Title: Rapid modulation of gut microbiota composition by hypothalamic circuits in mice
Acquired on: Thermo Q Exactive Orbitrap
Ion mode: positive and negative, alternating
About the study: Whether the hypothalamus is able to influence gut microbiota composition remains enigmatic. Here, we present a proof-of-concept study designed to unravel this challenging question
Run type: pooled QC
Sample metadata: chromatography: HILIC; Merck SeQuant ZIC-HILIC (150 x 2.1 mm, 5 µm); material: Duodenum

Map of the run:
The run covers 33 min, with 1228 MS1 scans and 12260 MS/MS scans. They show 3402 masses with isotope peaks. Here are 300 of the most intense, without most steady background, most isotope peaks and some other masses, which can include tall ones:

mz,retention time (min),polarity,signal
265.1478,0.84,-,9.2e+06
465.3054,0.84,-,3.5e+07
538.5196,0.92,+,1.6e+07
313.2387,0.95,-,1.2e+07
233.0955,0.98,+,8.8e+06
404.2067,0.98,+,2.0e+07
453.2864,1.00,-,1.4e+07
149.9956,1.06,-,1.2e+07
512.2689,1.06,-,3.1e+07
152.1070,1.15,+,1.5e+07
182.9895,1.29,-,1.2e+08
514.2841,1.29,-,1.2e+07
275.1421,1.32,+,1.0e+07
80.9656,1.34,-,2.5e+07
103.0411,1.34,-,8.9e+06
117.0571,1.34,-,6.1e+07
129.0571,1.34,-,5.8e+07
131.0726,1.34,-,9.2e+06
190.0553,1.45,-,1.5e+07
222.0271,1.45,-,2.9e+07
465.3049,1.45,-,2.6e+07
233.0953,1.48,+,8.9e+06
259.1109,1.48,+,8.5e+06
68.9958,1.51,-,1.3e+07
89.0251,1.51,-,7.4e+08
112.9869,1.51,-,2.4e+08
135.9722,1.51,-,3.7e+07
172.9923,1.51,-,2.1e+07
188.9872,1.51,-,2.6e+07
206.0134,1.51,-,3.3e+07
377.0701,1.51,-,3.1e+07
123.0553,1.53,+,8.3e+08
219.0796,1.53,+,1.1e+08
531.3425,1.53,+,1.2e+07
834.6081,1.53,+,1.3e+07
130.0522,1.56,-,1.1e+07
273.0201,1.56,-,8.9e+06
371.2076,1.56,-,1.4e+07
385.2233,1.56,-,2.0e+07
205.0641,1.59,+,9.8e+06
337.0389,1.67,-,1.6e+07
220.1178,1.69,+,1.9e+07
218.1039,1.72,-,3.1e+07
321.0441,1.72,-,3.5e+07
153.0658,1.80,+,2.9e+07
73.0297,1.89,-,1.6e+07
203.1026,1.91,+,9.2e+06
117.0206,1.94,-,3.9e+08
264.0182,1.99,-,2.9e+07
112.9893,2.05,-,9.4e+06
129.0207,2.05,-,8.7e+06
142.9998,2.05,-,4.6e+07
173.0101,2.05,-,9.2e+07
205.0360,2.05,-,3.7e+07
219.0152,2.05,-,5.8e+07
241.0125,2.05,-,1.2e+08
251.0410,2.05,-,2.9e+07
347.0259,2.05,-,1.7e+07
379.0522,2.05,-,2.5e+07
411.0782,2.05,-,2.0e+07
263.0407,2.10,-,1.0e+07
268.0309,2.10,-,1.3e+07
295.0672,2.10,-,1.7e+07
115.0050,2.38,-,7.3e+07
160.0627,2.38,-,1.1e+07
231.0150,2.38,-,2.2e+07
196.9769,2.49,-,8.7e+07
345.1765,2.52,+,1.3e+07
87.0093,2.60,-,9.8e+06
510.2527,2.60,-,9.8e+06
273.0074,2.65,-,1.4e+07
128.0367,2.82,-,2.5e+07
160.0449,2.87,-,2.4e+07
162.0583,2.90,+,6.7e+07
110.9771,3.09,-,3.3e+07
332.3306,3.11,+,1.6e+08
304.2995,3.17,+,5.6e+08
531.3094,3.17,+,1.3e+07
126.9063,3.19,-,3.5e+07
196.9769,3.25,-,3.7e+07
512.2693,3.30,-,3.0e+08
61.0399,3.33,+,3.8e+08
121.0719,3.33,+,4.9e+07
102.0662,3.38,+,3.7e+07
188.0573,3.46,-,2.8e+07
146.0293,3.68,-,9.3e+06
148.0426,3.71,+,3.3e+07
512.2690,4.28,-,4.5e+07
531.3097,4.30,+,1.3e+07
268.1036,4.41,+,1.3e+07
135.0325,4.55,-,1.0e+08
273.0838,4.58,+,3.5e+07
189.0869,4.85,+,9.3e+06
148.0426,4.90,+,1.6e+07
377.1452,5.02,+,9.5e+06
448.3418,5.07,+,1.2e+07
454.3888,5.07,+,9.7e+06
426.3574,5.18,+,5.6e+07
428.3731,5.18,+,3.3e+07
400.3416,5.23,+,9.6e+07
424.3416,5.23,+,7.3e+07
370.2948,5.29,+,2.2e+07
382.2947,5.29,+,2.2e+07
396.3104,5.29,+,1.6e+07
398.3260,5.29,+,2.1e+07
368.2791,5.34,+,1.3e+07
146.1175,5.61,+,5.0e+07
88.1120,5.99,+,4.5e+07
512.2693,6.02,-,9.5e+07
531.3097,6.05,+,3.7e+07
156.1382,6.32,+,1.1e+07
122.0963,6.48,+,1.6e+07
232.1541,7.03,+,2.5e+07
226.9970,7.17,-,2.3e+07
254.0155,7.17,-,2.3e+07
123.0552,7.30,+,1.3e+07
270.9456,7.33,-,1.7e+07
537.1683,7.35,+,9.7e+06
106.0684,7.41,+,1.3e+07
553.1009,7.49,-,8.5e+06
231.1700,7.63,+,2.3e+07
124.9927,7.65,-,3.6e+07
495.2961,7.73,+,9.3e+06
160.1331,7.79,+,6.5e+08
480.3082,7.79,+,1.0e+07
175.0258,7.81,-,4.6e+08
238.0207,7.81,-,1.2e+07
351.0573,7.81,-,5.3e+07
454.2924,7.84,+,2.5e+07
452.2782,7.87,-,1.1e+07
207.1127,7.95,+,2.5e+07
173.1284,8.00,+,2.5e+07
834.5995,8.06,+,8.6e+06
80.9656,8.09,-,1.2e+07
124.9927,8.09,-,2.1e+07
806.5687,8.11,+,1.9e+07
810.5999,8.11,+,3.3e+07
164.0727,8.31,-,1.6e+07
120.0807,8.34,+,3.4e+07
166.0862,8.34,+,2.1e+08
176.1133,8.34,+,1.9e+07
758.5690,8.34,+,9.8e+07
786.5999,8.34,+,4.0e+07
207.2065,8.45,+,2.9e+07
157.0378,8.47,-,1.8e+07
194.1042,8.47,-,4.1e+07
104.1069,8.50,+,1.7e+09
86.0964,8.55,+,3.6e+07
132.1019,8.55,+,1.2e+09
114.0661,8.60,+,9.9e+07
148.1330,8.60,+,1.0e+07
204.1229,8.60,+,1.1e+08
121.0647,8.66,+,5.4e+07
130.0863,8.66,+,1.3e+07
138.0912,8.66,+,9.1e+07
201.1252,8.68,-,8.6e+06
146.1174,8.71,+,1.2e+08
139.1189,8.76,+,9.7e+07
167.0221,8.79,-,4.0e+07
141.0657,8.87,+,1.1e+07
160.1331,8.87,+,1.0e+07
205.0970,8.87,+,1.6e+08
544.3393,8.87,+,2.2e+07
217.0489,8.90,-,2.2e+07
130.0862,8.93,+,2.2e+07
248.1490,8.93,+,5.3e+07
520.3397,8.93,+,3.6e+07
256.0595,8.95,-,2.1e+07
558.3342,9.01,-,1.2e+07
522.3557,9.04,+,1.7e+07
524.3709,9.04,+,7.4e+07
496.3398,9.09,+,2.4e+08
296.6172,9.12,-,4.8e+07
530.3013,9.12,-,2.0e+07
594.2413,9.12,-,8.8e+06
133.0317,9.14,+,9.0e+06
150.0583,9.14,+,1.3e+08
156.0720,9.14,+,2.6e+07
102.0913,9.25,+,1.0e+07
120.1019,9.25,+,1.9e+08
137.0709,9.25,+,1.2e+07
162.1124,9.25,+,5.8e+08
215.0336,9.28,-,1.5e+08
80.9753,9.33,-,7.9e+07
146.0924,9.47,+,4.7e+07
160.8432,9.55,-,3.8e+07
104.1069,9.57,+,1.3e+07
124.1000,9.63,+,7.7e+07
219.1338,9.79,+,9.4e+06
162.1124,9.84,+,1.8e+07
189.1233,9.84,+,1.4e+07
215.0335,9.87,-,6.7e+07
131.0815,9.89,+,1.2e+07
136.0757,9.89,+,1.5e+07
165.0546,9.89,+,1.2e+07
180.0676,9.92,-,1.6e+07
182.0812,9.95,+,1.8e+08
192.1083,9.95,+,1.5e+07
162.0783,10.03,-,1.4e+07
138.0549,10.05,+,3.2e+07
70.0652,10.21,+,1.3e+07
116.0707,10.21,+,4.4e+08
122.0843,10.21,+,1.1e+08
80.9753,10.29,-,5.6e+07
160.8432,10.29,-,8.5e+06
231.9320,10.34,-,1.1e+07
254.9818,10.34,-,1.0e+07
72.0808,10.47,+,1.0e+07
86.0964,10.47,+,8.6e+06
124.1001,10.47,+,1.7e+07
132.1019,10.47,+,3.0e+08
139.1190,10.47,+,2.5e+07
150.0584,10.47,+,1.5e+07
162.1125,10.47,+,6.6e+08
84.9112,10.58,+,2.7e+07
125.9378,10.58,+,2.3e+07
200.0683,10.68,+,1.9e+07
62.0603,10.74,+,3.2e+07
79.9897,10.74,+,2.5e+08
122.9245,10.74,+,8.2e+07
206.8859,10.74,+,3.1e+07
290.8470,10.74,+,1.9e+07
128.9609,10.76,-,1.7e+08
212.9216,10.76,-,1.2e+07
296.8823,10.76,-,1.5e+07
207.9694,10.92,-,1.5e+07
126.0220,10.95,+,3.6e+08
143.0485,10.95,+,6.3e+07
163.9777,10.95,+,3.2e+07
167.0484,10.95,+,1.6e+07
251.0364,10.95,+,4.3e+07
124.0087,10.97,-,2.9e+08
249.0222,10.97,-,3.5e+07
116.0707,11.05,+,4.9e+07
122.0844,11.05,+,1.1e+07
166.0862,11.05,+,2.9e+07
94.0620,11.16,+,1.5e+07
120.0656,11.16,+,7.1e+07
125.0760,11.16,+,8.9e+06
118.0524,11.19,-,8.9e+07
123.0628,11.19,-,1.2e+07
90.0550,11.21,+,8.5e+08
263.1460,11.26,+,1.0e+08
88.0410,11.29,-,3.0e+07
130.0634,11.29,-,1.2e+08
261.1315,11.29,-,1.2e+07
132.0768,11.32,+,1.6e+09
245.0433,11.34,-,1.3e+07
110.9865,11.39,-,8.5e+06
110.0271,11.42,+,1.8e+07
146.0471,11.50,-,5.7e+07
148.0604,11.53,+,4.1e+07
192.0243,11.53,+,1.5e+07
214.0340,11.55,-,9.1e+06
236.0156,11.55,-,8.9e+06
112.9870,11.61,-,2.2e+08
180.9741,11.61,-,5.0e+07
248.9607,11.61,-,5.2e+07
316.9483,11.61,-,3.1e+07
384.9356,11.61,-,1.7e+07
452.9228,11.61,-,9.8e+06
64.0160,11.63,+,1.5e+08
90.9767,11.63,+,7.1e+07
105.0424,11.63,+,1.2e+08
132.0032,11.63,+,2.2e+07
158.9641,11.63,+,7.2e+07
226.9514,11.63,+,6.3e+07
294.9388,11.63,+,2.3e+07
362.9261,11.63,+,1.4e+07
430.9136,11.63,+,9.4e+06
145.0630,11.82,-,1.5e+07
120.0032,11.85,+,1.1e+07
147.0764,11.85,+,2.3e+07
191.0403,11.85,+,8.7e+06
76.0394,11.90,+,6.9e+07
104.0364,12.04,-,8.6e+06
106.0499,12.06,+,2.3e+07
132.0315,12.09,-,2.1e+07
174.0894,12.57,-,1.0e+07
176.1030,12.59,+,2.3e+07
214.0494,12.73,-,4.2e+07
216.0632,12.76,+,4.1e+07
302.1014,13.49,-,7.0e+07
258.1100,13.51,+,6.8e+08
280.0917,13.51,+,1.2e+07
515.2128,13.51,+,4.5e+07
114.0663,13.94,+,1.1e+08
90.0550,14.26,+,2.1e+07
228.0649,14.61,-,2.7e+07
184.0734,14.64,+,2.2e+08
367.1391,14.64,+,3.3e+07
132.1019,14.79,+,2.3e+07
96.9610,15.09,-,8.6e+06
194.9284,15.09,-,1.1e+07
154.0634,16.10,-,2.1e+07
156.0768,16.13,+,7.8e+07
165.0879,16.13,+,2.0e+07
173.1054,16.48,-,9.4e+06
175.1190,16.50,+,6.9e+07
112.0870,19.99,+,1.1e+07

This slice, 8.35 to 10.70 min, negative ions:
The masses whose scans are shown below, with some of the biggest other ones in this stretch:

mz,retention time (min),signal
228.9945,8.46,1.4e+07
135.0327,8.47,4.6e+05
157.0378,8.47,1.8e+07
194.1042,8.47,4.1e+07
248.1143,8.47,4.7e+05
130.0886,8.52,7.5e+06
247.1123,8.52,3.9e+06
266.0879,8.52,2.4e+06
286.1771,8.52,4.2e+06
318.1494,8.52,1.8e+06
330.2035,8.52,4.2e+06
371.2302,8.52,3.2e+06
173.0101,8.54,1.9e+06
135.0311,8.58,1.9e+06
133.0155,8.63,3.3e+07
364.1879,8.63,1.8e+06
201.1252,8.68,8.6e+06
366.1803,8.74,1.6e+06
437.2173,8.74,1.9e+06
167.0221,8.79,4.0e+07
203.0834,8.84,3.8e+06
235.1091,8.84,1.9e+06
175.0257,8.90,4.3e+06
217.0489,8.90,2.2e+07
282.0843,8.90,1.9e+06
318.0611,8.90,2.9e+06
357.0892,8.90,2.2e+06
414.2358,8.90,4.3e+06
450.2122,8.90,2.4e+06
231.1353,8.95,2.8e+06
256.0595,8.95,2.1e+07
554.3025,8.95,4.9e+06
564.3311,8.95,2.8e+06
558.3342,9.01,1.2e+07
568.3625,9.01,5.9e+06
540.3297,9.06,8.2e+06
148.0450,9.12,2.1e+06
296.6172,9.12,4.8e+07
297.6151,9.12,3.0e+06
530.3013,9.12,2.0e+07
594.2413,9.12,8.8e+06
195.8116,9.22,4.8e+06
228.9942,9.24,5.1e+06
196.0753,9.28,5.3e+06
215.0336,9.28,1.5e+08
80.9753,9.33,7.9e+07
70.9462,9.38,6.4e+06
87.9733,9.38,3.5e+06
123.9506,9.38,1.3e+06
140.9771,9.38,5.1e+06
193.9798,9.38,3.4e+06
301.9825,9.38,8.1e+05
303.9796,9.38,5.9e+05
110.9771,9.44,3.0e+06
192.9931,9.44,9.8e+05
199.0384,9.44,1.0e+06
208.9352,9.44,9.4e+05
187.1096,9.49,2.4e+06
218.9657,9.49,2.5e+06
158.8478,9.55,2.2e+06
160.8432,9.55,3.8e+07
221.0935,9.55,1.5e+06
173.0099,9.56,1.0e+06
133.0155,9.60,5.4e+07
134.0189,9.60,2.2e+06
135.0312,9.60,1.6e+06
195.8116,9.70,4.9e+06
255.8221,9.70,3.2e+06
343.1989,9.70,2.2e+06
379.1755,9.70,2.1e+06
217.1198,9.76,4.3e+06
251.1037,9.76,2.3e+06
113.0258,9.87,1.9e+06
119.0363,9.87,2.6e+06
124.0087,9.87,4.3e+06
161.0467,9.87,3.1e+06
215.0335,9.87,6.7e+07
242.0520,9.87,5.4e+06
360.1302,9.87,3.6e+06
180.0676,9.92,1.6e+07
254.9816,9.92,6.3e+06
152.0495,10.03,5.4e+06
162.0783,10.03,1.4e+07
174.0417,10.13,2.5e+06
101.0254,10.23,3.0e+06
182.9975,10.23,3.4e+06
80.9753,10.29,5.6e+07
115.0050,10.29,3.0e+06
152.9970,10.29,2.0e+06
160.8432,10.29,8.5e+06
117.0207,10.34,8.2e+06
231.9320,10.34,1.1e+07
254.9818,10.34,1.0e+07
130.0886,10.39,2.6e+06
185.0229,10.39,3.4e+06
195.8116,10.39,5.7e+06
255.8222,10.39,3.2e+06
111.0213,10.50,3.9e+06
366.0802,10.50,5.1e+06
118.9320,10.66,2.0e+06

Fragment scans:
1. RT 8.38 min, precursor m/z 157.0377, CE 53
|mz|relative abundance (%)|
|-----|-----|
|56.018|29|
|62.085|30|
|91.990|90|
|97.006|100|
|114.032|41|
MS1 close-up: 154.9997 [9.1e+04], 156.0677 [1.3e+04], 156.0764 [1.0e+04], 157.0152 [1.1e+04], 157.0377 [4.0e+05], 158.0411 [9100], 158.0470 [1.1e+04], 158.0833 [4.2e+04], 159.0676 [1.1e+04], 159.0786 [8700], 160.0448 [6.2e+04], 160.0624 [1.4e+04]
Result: Best ion formula, uncertain: C4H5N4O3-. Some main peaks are unassigned, so the spectrum may be mixed.

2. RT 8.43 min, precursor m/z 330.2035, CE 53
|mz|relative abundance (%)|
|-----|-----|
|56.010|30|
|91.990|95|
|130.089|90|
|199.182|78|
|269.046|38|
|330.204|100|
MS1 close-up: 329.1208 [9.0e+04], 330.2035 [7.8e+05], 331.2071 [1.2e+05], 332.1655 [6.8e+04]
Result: C15H28N3O5-; most likely C15H29N3O5 as [M-H]-. No structure assigned. This scan alone may not settle the call. Confidence 0.92.
Annotated peaks:
- 330.204 precursor
- 199.182 C11H23N2O- (C4H5NO4 lost)

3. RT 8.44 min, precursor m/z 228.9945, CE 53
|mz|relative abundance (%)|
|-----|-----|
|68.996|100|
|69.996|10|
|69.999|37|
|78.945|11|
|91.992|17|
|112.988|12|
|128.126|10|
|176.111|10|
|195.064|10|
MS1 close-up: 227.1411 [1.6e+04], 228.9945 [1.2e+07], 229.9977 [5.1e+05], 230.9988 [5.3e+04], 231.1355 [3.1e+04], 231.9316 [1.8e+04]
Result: Ion formula C4H3F6O4-; adduct and structure open. Confidence 0.97. Class: Organooxygen compounds. This scan alone may not settle the call.
Annotated peaks:
- 68.996 CF3- (C3H3F3O4 lost)

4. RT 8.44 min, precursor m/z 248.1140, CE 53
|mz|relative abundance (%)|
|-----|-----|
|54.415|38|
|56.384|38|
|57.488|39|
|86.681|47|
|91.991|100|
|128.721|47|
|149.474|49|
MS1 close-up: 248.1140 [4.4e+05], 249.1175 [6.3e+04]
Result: Best ion formula, uncertain: C10H18NO6-. This scan alone may not settle the call. Some main peaks are unassigned, so the spectrum may be mixed.

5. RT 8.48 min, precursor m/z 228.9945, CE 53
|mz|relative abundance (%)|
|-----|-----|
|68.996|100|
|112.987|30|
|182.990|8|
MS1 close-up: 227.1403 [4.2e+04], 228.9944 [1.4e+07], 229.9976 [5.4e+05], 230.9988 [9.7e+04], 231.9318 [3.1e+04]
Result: Best ion formula, uncertain: C4H3F6O4-. Confidence 0.84.
Annotated peaks:
- 182.990 C3HF6O2- (CH2O2 lost)
- 68.996 CF3- (C3H3F3O4 lost)

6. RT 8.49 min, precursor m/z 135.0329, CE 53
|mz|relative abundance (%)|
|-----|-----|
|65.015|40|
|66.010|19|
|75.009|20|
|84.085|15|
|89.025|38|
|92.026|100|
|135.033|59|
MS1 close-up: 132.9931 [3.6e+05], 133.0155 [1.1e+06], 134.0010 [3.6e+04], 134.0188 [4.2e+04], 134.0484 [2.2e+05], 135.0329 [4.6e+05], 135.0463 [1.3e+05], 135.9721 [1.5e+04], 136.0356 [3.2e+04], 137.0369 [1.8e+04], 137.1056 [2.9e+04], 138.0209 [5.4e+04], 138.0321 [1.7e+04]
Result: Mass differences fit HNCO to 92.026.

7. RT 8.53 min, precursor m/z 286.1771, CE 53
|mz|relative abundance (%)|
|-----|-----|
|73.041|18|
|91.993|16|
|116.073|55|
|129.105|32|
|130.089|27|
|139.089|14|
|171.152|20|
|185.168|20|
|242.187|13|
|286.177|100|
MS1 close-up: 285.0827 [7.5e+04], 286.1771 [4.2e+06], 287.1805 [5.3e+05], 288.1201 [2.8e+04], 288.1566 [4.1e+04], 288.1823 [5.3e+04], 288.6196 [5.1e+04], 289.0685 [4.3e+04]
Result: Best ion formula, uncertain: C13H24N3O4-. This scan alone may not settle the call.

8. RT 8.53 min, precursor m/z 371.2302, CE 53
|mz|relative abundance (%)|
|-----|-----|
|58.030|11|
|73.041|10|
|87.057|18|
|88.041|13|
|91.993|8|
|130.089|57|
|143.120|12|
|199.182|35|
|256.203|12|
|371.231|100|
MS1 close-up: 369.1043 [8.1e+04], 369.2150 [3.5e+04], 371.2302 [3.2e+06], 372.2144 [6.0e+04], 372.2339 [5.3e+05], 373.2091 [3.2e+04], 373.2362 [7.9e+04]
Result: C17H31N4O5-; most likely C17H32N4O5 as [M-H]-. No structure assigned. Confidence 0.77. Class: Polypeptides.
Annotated peaks:
- 371.231 precursor
- 256.203 C13H26N3O2- (C4H5NO3 lost)
- 199.182 C11H23N2O- (C6H8N2O4 lost)
- 88.041 C3H6NO2-
- 87.057 C3H7N2O-
- 73.041 C2H5N2O-
- 58.030 C2H4NO-

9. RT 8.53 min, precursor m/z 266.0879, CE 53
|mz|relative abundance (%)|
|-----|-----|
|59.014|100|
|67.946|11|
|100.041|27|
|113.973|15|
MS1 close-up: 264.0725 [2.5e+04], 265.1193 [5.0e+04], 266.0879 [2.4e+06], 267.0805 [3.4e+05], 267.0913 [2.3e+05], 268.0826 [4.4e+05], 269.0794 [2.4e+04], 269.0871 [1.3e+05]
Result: Ion formula C9H16NO8-; adduct and structure open. Confidence 0.92.
Annotated peaks:
- 100.041 C4H6NO2- (C5H10O6 lost)
- 59.014 C2H3O2-

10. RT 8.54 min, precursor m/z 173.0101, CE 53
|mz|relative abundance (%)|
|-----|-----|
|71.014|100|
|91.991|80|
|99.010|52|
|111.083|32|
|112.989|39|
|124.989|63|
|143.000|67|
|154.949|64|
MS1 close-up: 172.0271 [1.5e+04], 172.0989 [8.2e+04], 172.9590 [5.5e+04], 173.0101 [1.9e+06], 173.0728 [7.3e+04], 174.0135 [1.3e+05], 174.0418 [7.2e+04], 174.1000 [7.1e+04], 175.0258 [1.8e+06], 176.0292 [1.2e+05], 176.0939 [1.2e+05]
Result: Best ion formula, uncertain: C6H5O6-. Confidence 0.89.
Annotated peaks:
- 143.000 C5H3O5- (CH2O lost)
- 99.010 C4H3O3- (C2H2O3 lost)
- 71.014 C3H3O2- (C3H2O4 lost)

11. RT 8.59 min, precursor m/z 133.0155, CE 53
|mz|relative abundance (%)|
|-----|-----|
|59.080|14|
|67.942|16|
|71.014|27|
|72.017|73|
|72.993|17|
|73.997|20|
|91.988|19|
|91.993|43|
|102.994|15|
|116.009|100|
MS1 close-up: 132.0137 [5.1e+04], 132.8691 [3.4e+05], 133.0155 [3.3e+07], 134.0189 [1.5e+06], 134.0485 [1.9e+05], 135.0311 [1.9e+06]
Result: Best ion formula, uncertain: C5HN4O-. This scan alone may not settle the call. Some main peaks are unassigned, so the spectrum may be mixed.

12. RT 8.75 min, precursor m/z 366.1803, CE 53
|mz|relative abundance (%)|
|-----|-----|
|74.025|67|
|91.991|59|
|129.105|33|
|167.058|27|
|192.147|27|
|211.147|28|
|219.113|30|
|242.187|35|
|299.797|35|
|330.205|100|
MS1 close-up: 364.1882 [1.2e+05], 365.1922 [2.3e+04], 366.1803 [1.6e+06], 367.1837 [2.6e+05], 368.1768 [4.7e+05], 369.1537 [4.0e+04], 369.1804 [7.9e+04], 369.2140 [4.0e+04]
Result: C15H29ClN3O5-; most likely C15H29N3O5 as [M+Cl]-. No structure assigned. Confidence 0.92.
Candidates for C15H29N3O5 [M+Cl]-, with the chance of each:
- Val-Leu-Thr, CC(C)CC(NC(=O)C(N)C(C)C)C(=O)NC(C(=O)O)C(C)O (0.11)
- Val-Ile-Thr, CCC(C)C(NC(=O)C(N)C(C)C)C(=O)NC(C(=O)O)C(C)O (0.09)
- none of these (0.80)
Annotated peaks:
- 330.205 C15H28N3O5- (HCl lost)
- 242.187 C12H24N3O2- (C3H5ClO3 lost)
- 219.113 C12H15N2O2-
- 167.058 C8H9NO3-•
- 91.991 C2H3ClNO-
- 74.025 C2H4NO2-

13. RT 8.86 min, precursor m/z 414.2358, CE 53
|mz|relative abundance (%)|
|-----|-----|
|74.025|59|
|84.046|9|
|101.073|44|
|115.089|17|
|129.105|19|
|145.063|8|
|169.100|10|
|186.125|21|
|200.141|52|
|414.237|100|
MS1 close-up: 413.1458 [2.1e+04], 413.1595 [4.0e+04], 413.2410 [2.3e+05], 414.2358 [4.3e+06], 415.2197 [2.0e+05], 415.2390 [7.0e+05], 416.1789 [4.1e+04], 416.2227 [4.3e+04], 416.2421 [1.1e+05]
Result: C18H32N5O6-; most likely C18H33N5O6 as [M-H]-. No structure assigned. Confidence 0.95. Class: Polypeptides.
Candidates for C18H33N5O6 [M-H]-, with the chance of each:
- CCC(C)C(N)C(=O)NCC(=O)NC(C(=O)NC(C)C(=O)NCC(=O)O)C(C)C (0.15)
- CC(NC(=O)C(N)C(C)C)C(=O)NC(C(=O)NC(C)C(=O)NCC(=O)O)C(C)C (0.07)
- CC(C)CC(N)C(=O)NCC(=O)NC(C(=O)NC(C)C(=O)NCC(=O)O)C(C)C (in silico) (0.03)
- none of these (0.75)
Annotated peaks:
- 414.237 precursor
- 200.141 C9H18N3O2-
- 186.125 C8H16N3O2-
- 101.073 C4H9N2O-
- 84.046 C4H6NO-
- 74.025 C2H4NO2-

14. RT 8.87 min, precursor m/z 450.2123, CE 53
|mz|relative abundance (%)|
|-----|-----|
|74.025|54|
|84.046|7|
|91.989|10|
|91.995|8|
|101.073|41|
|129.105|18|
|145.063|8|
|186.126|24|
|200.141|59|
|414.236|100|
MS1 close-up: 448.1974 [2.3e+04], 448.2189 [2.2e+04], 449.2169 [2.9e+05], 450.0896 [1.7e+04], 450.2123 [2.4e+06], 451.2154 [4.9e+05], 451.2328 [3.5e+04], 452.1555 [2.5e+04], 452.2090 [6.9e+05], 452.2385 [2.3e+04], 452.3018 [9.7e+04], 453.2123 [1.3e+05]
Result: Appears at about the same time as scan 13, and together they fit one molecule, C18H33N5O6, as [M-H]- there and [M+Cl]- here. The ion is then C18H33ClN5O6-.
Candidates for C18H33N5O6 [M+Cl]-, with the chance of each:
- CCC(C)C(N)C(=O)NCC(=O)NC(C(=O)NC(C)C(=O)NCC(=O)O)C(C)C (0.10)
- CC(C)CC(N)C(=O)NCC(=O)NC(C(=O)NC(C)C(=O)NCC(=O)O)C(C)C (in silico) (0.08)
- none of these (0.82)
Annotated peaks:
- 414.236 C18H32N5O6- (HCl lost)
- 200.141 C9H18N3O2-
- 84.046 C4H6NO-
- 74.025 C2H4NO2-

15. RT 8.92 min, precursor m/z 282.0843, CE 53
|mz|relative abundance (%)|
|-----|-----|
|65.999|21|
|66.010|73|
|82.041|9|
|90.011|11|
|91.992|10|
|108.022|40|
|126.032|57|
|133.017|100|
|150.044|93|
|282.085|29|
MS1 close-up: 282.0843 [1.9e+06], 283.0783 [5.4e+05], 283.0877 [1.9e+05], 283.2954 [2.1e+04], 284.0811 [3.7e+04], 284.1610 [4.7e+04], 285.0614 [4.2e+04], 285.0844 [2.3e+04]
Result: Level 2: Guanosine | C10H13N5O5 | [M-H]- | Nc1nc(=O)c2ncn(C3OC(CO)C(O)C3O)c2[nH]1. Belongs to Purine nucleosides.
Annotated peaks:
- 282.085 precursor
- 150.044 C7H6N2O2-•
- 126.032 C6H6O3-•
- 108.022 C6H4O2-•
- 82.041 C3H4N3-
- 65.999 C3NO-

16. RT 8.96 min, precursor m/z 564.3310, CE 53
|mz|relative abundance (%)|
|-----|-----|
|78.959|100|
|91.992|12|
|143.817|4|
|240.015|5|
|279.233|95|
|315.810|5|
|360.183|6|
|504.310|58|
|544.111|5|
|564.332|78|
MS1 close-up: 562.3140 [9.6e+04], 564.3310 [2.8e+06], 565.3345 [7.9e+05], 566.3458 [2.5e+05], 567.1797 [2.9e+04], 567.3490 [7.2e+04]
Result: Fragments are those of a lysophosphatidylcholine. Mass fits LPC 18:2, C26H50NO7P, as [M+HCOO]-.
Annotated peaks:
- 564.332 precursor
- 504.310 C25H47NO7P- (C2H4O2 lost)
- 279.233 C18H31O2-
- 78.959 O3P-

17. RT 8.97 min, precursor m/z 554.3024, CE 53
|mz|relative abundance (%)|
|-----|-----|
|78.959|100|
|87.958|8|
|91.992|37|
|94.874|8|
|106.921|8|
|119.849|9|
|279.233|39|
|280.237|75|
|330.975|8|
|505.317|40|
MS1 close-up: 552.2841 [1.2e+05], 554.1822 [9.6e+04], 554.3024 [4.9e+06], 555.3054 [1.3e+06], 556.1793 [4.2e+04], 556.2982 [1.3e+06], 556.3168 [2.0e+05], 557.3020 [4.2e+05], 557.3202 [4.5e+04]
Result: Appears at about the same time as scan 16, and together they fit one molecule, C26H50NO7P, as [M+HCOO]- there and [M+Cl]- here. Tentatively the lipid LPC 18:2 (C26H50NO7P, [M+Cl]-). This scan alone may not settle the call. Confidence 0.66.
Annotated peaks:
- 279.233 C18H31O2-

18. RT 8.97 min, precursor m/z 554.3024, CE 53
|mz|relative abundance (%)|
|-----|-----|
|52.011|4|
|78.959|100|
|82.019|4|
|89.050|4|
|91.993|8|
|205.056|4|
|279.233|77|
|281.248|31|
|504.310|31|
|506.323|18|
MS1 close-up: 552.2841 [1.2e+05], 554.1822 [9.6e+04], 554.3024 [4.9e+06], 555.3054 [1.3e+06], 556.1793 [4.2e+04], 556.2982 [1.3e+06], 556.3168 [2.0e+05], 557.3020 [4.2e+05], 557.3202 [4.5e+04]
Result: Appears at about the same time as scan 16, and the two masses fit one molecule, C26H50NO7P, as [M+HCOO]- there and [M+Cl]- here. Tentatively the lipid LPC 18:2 (C26H50NO7P, [M+Cl]-). This scan alone may not settle the call. Confidence 0.66.
Annotated peaks:
- 281.248 C18H33O2-
- 279.233 C18H31O2-

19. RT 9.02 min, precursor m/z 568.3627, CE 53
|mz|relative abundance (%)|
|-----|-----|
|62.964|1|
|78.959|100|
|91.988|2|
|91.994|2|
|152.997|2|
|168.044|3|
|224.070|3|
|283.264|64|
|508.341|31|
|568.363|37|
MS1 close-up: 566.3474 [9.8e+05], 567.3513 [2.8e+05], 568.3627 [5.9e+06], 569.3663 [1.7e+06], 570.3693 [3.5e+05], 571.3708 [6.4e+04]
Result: [M+HCOO]- of LPC 18:0, C26H54NO7P (rule-based lipid annotation).
Annotated peaks:
- 568.363 precursor
- 508.341 C25H51NO7P- (C2H4O2 lost)
- 283.264 C18H35O2-
- 78.959 O3P-

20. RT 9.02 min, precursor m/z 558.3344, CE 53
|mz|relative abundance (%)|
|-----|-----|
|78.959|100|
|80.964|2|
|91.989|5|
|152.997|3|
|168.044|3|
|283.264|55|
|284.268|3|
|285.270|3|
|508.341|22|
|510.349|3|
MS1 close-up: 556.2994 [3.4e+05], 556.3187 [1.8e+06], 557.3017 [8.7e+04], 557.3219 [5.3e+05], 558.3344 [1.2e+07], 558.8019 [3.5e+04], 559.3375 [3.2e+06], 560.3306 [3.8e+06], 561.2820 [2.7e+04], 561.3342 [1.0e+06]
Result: Comes out with scan 19, and the two masses fit one molecule, C26H54NO7P, as [M+HCOO]- there and [M+Cl]- here. Tentatively the lipid LPC 18:0 (C26H54NO7P, [M+Cl]-). Confidence 0.60.
Annotated peaks:
- 283.264 C18H35O2-

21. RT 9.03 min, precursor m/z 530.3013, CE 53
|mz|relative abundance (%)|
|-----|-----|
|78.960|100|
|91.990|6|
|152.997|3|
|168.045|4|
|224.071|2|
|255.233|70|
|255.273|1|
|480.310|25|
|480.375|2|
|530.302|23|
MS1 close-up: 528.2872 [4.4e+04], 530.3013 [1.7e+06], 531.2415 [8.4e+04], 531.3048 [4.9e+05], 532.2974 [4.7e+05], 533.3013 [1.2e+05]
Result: Likely the lipid LPC 16:0 (C24H50NO7P, [M+Cl]-). Confidence 0.81.
Annotated peaks:
- 530.302 precursor
- 255.233 C16H31O2-

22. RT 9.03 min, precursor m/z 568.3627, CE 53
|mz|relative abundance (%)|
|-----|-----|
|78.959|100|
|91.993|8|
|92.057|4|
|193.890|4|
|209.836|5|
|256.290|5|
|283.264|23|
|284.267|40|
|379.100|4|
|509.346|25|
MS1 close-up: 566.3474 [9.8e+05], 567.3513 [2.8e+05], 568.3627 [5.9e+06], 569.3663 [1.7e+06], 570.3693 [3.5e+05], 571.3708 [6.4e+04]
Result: Likely the lipid LPC 18:0 (C26H54NO7P, [M+HCOO]-). Confidence 0.89.
Annotated peaks:
- 283.264 C18H35O2-
- 78.959 O3P-

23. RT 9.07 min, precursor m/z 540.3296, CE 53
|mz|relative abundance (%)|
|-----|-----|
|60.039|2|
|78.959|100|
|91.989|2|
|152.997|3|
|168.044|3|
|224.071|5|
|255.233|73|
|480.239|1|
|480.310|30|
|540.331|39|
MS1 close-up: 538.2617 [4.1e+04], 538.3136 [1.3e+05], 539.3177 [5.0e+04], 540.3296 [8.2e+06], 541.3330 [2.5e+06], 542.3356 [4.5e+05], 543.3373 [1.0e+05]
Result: Comes out with scan 21, and together they fit one molecule, C24H50NO7P, as [M+Cl]- there and [M+HCOO]- here. LPC 16:0, C24H50NO7P, [M+HCOO]-; lysophosphatidylcholine by its class-specific fragments.
Annotated peaks:
- 540.331 precursor
- 480.310 C23H47NO7P- (C2H4O2 lost)
- 255.233 C16H31O2-
- 78.959 O3P-

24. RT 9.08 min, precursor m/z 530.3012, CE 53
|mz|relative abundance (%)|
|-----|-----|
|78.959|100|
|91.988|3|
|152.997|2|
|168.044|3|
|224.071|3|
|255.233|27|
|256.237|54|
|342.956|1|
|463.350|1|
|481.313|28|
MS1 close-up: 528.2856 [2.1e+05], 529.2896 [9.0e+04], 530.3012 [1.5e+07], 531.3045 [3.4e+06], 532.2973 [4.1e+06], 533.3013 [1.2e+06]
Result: Tentatively the lipid LPC 16:0 (C24H50NO7P, [M+Cl]-). Confidence 0.68.
Annotated peaks:
- 255.233 C16H31O2-

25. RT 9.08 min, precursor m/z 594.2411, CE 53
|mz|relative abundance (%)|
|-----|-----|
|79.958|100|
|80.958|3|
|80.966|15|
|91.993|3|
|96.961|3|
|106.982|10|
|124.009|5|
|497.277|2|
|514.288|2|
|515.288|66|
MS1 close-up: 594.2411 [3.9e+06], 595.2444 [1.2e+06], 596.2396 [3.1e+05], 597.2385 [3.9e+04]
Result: C26H44NO10S2-; most likely C26H45NO10S2 as [M-H]-. No structure assigned. Confidence 0.79. Class: Steroids and steroid derivatives.
Candidates for C26H45NO10S2 [M-H]-, with the chance of each:
- 3-Sulfocholyltaurine, CC(CCC(=O)NCCS(=O)(=O)O)C1CCC2C3C(O)CC4CC(OS(=O)(=O)O)CCC4(C)C3CC(O)C12C (0.08)
- CC(CCC(=O)NCCS(=O)(=O)O)C1CCC2C3C(OS(=O)(=O)O)C(O)C4CC(O)CCC4(C)C3CCC12C (0.06)
- none of these (0.86)
Annotated peaks:
- 515.288 C26H43O10- (HNS2 lost)
- 80.966 HO3S-

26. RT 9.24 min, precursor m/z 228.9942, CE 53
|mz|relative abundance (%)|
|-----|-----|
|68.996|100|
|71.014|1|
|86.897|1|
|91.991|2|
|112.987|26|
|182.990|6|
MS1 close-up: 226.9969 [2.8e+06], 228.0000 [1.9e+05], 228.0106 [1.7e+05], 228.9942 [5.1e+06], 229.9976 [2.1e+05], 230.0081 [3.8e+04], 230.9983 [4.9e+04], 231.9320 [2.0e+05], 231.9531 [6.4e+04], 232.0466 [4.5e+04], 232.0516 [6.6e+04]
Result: Ion formula C4H3F6O4-; adduct and structure open. Confidence 0.99. Class: Organooxygen compounds.
Annotated peaks:
- 182.990 C3HF6O2- (CH2O2 lost)
- 68.996 CF3- (C3H3F3O4 lost)

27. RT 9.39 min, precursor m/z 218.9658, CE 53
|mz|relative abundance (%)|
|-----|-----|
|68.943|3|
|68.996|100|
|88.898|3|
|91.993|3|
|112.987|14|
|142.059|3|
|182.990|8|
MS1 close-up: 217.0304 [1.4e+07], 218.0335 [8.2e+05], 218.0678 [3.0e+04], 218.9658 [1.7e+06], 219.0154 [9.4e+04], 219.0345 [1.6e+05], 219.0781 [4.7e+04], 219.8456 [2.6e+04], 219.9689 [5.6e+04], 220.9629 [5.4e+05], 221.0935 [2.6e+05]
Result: Best ion formula, uncertain: C3H2ClF6O2-. Confidence 0.84.
Annotated peaks:
- 68.996 CF3- (C2H2ClF3O2 lost)

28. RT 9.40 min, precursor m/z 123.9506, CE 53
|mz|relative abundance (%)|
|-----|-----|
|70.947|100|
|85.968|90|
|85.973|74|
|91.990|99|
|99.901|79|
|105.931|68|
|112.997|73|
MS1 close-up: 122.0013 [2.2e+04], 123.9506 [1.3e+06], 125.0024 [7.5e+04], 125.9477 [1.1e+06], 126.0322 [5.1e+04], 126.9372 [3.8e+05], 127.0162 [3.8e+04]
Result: Reads as inorganic or metal-containing ion. Confidence 0.65.

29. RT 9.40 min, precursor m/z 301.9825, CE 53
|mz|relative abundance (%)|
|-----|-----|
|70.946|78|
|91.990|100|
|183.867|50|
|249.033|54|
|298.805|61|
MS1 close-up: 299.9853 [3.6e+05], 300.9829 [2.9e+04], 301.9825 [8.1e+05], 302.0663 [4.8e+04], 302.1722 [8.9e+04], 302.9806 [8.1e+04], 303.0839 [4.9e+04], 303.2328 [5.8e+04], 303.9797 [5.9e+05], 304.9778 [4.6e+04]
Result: Reads as inorganic or metal-containing ion. This scan alone may not settle the call. Confidence 0.78.

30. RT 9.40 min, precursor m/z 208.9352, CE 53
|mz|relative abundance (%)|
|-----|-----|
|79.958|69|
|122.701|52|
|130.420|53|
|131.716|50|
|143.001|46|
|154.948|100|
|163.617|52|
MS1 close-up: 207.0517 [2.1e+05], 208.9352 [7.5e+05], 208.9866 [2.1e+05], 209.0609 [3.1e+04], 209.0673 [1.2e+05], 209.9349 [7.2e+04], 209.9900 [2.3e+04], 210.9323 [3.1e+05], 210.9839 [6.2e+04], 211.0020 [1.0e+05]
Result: Reads as inorganic or metal-containing ion. Confidence 0.80.

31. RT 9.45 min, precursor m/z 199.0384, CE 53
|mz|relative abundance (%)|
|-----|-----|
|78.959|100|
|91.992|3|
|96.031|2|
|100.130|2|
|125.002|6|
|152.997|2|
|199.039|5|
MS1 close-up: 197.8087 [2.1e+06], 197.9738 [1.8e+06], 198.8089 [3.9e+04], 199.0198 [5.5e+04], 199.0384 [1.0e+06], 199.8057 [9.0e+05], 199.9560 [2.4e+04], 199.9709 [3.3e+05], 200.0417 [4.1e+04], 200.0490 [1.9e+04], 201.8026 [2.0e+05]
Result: Reads as inorganic or metal-containing ion. This scan alone may not settle the call. Confidence 0.78.

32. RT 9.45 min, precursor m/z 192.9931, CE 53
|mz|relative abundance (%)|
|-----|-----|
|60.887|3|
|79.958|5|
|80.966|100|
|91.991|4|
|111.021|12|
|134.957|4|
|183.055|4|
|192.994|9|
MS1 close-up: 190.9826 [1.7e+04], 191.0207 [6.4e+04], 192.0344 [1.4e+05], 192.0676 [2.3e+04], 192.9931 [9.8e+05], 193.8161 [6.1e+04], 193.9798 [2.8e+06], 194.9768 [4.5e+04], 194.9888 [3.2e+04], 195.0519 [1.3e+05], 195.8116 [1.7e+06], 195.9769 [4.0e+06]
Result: Reads as inorganic or metal-containing ion. Confidence 0.80.

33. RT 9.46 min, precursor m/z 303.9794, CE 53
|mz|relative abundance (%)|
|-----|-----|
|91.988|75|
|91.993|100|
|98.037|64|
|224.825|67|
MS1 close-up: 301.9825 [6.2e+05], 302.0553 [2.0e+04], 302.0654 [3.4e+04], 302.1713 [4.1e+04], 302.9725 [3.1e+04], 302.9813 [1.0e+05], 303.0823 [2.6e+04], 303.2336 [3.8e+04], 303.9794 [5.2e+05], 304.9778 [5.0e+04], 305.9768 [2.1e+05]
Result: Reads as inorganic or metal-containing ion. This scan alone may not settle the call. Confidence 0.78.

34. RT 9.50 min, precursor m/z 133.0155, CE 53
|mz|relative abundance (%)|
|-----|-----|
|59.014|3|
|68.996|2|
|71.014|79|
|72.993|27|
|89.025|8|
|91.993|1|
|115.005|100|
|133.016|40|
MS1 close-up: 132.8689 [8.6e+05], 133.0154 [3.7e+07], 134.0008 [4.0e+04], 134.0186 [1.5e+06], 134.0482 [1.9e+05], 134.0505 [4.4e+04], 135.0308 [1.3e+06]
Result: Best ion formula, uncertain: C5HN4O-. This scan alone may not settle the call.

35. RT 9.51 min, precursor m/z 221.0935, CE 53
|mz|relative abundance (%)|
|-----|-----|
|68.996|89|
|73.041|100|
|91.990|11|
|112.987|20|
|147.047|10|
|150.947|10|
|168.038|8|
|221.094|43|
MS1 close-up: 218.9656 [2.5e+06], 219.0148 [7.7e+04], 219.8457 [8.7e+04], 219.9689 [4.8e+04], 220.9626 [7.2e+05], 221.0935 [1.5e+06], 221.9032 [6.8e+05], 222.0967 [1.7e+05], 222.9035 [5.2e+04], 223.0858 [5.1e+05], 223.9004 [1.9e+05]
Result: Likely Glycyl-phenylalanine, NCC(=O)NC(Cc1ccccc1)C(=O)O or a close isomer (C11H14N2O3, [M-H]-).

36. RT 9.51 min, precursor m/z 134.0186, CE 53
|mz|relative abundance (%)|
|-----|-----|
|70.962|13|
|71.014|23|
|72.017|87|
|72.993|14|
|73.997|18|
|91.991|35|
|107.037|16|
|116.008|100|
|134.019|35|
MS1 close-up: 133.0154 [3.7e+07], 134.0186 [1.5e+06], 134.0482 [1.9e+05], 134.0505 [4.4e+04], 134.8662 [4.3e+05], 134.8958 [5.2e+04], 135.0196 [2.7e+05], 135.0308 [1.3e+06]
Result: Mass differences fit H2O to 116.008, C2H4O2 to 73.997.

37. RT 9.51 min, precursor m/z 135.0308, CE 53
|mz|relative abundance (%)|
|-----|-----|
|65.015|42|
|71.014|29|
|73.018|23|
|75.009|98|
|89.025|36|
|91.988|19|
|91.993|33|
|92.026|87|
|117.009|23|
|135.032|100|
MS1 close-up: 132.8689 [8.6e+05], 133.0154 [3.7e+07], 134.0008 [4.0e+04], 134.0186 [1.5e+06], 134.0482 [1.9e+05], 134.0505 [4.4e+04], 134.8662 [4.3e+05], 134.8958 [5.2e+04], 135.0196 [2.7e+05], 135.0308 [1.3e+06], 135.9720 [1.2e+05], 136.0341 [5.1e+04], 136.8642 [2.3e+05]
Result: Ion formula C5H3N4O-; adduct and structure open.

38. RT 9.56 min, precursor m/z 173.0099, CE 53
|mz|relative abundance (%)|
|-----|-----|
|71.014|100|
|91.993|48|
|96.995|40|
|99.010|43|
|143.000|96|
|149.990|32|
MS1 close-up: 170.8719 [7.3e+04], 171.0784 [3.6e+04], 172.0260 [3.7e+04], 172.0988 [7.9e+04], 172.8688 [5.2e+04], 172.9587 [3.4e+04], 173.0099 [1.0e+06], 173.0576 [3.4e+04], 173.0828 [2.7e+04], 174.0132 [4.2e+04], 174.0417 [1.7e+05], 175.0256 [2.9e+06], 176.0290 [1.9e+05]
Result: Tentatively Dehydroascorbic acid, O=C1OC(C(O)CO)C(=O)C1=O or a related isomer (C6H6O6, [M-H]-).

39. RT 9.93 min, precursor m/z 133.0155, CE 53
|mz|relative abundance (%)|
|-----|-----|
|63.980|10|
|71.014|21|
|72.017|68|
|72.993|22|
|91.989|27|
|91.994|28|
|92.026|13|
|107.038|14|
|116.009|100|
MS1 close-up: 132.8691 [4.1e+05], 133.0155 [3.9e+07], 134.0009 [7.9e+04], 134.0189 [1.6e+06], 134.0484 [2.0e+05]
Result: Best ion formula, uncertain: C5HN4O-. This scan alone may not settle the call. Some main peaks are unassigned, so the spectrum may be mixed.

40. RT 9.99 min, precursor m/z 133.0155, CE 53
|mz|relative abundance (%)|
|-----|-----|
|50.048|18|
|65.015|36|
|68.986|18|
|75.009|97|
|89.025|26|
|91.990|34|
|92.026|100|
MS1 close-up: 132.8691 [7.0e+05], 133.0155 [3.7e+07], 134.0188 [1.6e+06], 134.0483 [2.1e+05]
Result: Best ion formula, uncertain: C5HN4O-. Some main peaks are unassigned, so the spectrum may be mixed.

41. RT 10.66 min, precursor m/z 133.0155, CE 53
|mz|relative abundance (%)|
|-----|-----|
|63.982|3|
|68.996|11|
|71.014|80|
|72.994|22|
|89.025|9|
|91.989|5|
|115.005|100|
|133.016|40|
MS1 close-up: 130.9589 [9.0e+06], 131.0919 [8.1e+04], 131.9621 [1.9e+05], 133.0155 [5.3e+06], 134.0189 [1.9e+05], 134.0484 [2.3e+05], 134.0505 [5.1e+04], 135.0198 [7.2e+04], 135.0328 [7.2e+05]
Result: Best ion formula, uncertain: C5HN4O-. This scan alone may not settle the call.

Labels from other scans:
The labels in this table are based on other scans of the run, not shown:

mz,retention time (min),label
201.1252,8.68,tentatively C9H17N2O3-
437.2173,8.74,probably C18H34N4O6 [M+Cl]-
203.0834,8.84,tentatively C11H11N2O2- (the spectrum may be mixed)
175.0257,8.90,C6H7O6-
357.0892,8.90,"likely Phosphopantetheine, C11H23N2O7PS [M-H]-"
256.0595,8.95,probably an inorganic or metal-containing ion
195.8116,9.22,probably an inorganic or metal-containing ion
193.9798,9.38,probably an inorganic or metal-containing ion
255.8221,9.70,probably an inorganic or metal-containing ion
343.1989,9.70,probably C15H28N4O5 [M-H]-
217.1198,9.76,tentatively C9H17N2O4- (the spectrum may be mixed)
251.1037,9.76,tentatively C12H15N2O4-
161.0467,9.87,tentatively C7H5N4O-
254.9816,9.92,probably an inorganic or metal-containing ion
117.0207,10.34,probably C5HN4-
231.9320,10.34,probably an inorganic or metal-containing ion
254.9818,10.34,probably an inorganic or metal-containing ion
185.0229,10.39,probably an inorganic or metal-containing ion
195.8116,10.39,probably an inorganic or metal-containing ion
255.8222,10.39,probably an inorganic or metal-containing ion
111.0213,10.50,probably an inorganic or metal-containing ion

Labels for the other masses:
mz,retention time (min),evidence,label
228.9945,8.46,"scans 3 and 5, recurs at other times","probably C4H3F6O4- (perhaps background, or a peak's tail)"
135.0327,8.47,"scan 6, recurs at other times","unknown (perhaps background, or a peak's tail)"
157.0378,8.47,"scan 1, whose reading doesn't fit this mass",unknown
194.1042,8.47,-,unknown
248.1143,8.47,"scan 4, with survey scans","probably an isotope peak of 247.1123, and not the ion that its scan alone suggests"
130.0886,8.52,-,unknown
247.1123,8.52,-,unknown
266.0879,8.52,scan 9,C9H16NO8-
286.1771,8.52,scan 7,tentatively C13H24N3O4-
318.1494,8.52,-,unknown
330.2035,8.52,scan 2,probably C15H29N3O5 [M-H]-
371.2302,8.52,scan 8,probably C17H32N4O5 [M-H]-
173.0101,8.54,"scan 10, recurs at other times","tentatively C6H5O6- (perhaps background, or a peak's tail)"
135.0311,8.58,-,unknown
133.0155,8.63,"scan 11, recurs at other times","tentatively C5HN4O- (the spectrum may be mixed) (perhaps background, or a peak's tail)"
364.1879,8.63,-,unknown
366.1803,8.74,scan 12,probably C15H29N3O5 [M+Cl]-
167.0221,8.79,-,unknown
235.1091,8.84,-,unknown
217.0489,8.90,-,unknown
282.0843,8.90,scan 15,"putatively Guanosine, C10H13N5O5 [M-H]-"
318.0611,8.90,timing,probably [M+Cl]- of the molecule that gives 282.0843 (putatively Guanosine)
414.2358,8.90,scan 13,probably C18H33N5O6 [M-H]-
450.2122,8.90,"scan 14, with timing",probably [M+Cl]- of the molecule that gives 414.2358 (C18H33N5O6)
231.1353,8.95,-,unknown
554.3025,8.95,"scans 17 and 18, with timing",probably [M+Cl]- of the molecule that gives 564.3311 (LPC 18:2)
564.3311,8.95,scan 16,"LPC 18:2, C26H50NO7P [M+HCOO]-"
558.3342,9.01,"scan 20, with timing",probably [M+Cl]- of the molecule that gives 568.3625 (LPC 18:0)
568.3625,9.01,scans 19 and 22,"LPC 18:0, C26H54NO7P [M+HCOO]-"
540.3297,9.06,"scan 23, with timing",probably [M+HCOO]- of the molecule that gives 530.3013 (likely LPC 16:0)
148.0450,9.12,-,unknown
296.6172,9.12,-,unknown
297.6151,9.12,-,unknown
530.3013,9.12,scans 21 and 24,"likely LPC 16:0, C24H50NO7P [M+Cl]-"
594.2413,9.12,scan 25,probably C26H45NO10S2 [M-H]-
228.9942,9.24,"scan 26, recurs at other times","C4H3F6O4- (perhaps background, or a peak's tail)"
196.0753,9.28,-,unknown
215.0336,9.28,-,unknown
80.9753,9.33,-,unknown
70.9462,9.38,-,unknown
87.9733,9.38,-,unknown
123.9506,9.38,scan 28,probably an inorganic or metal-containing ion
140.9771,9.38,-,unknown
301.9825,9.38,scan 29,probably an inorganic or metal-containing ion
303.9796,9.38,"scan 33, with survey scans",probably an isotope peak of 301.9825
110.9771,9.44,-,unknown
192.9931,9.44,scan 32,probably an inorganic or metal-containing ion
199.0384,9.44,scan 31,probably an inorganic or metal-containing ion
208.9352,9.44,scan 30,probably an inorganic or metal-containing ion
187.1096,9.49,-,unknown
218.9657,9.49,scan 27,tentatively C3H2ClF6O2-
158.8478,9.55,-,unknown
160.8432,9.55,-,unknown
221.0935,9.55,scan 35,"likely Glycyl-phenylalanine or an isomer, C11H14N2O3 [M-H]-"
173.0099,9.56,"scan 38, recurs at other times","tentatively Dehydroascorbic acid or an isomer, C6H6O6 [M-H]- (perhaps background, or a peak's tail)"
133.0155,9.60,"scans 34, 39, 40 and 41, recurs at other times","tentatively C5HN4O- (perhaps background, or a peak's tail)"
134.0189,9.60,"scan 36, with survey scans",probably an isotope peak of 133.0155
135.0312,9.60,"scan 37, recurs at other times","probably C5H3N4O- (perhaps background, or a peak's tail)"
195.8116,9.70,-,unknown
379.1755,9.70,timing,probably [M+Cl]- of the molecule that gives 343.1989 (C15H28N4O5)
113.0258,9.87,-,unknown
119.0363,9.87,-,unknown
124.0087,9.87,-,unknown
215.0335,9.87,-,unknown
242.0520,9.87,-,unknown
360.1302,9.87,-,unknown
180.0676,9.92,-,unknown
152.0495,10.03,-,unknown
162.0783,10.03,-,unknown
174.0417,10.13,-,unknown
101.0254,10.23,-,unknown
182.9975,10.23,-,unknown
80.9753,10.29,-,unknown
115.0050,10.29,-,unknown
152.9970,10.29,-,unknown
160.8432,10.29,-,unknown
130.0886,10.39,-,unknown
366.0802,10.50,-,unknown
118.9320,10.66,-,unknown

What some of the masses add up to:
- At 8.90 min, 2 masses probably come from one molecule, putatively Guanosine (C10H13N5O5): 282.0843 [M-H]- and 318.0611 [M+Cl]-.
- At 8.90 min, 2 masses probably come from one molecule, C18H33N5O6: 414.2358 [M-H]- and 450.2122 [M+Cl]-.
- At 8.95 min, 2 masses probably come from one molecule, LPC 18:2 (C26H50NO7P): 564.3311 [M+HCOO]- and 554.3025 [M+Cl]-.
- At 9.01 min, 2 masses probably come from one molecule, LPC 18:0 (C26H54NO7P): 568.3625 [M+HCOO]- and 558.3342 [M+Cl]-.
- At 9.12 min, 2 masses probably come from one molecule, likely LPC 16:0 (C24H50NO7P): 530.3013 [M+Cl]- and 540.3297 [M+HCOO]-.
- At 9.70 min, 2 masses probably come from one molecule, C15H28N4O5: 343.1989 [M-H]- and 379.1755 [M+Cl]-.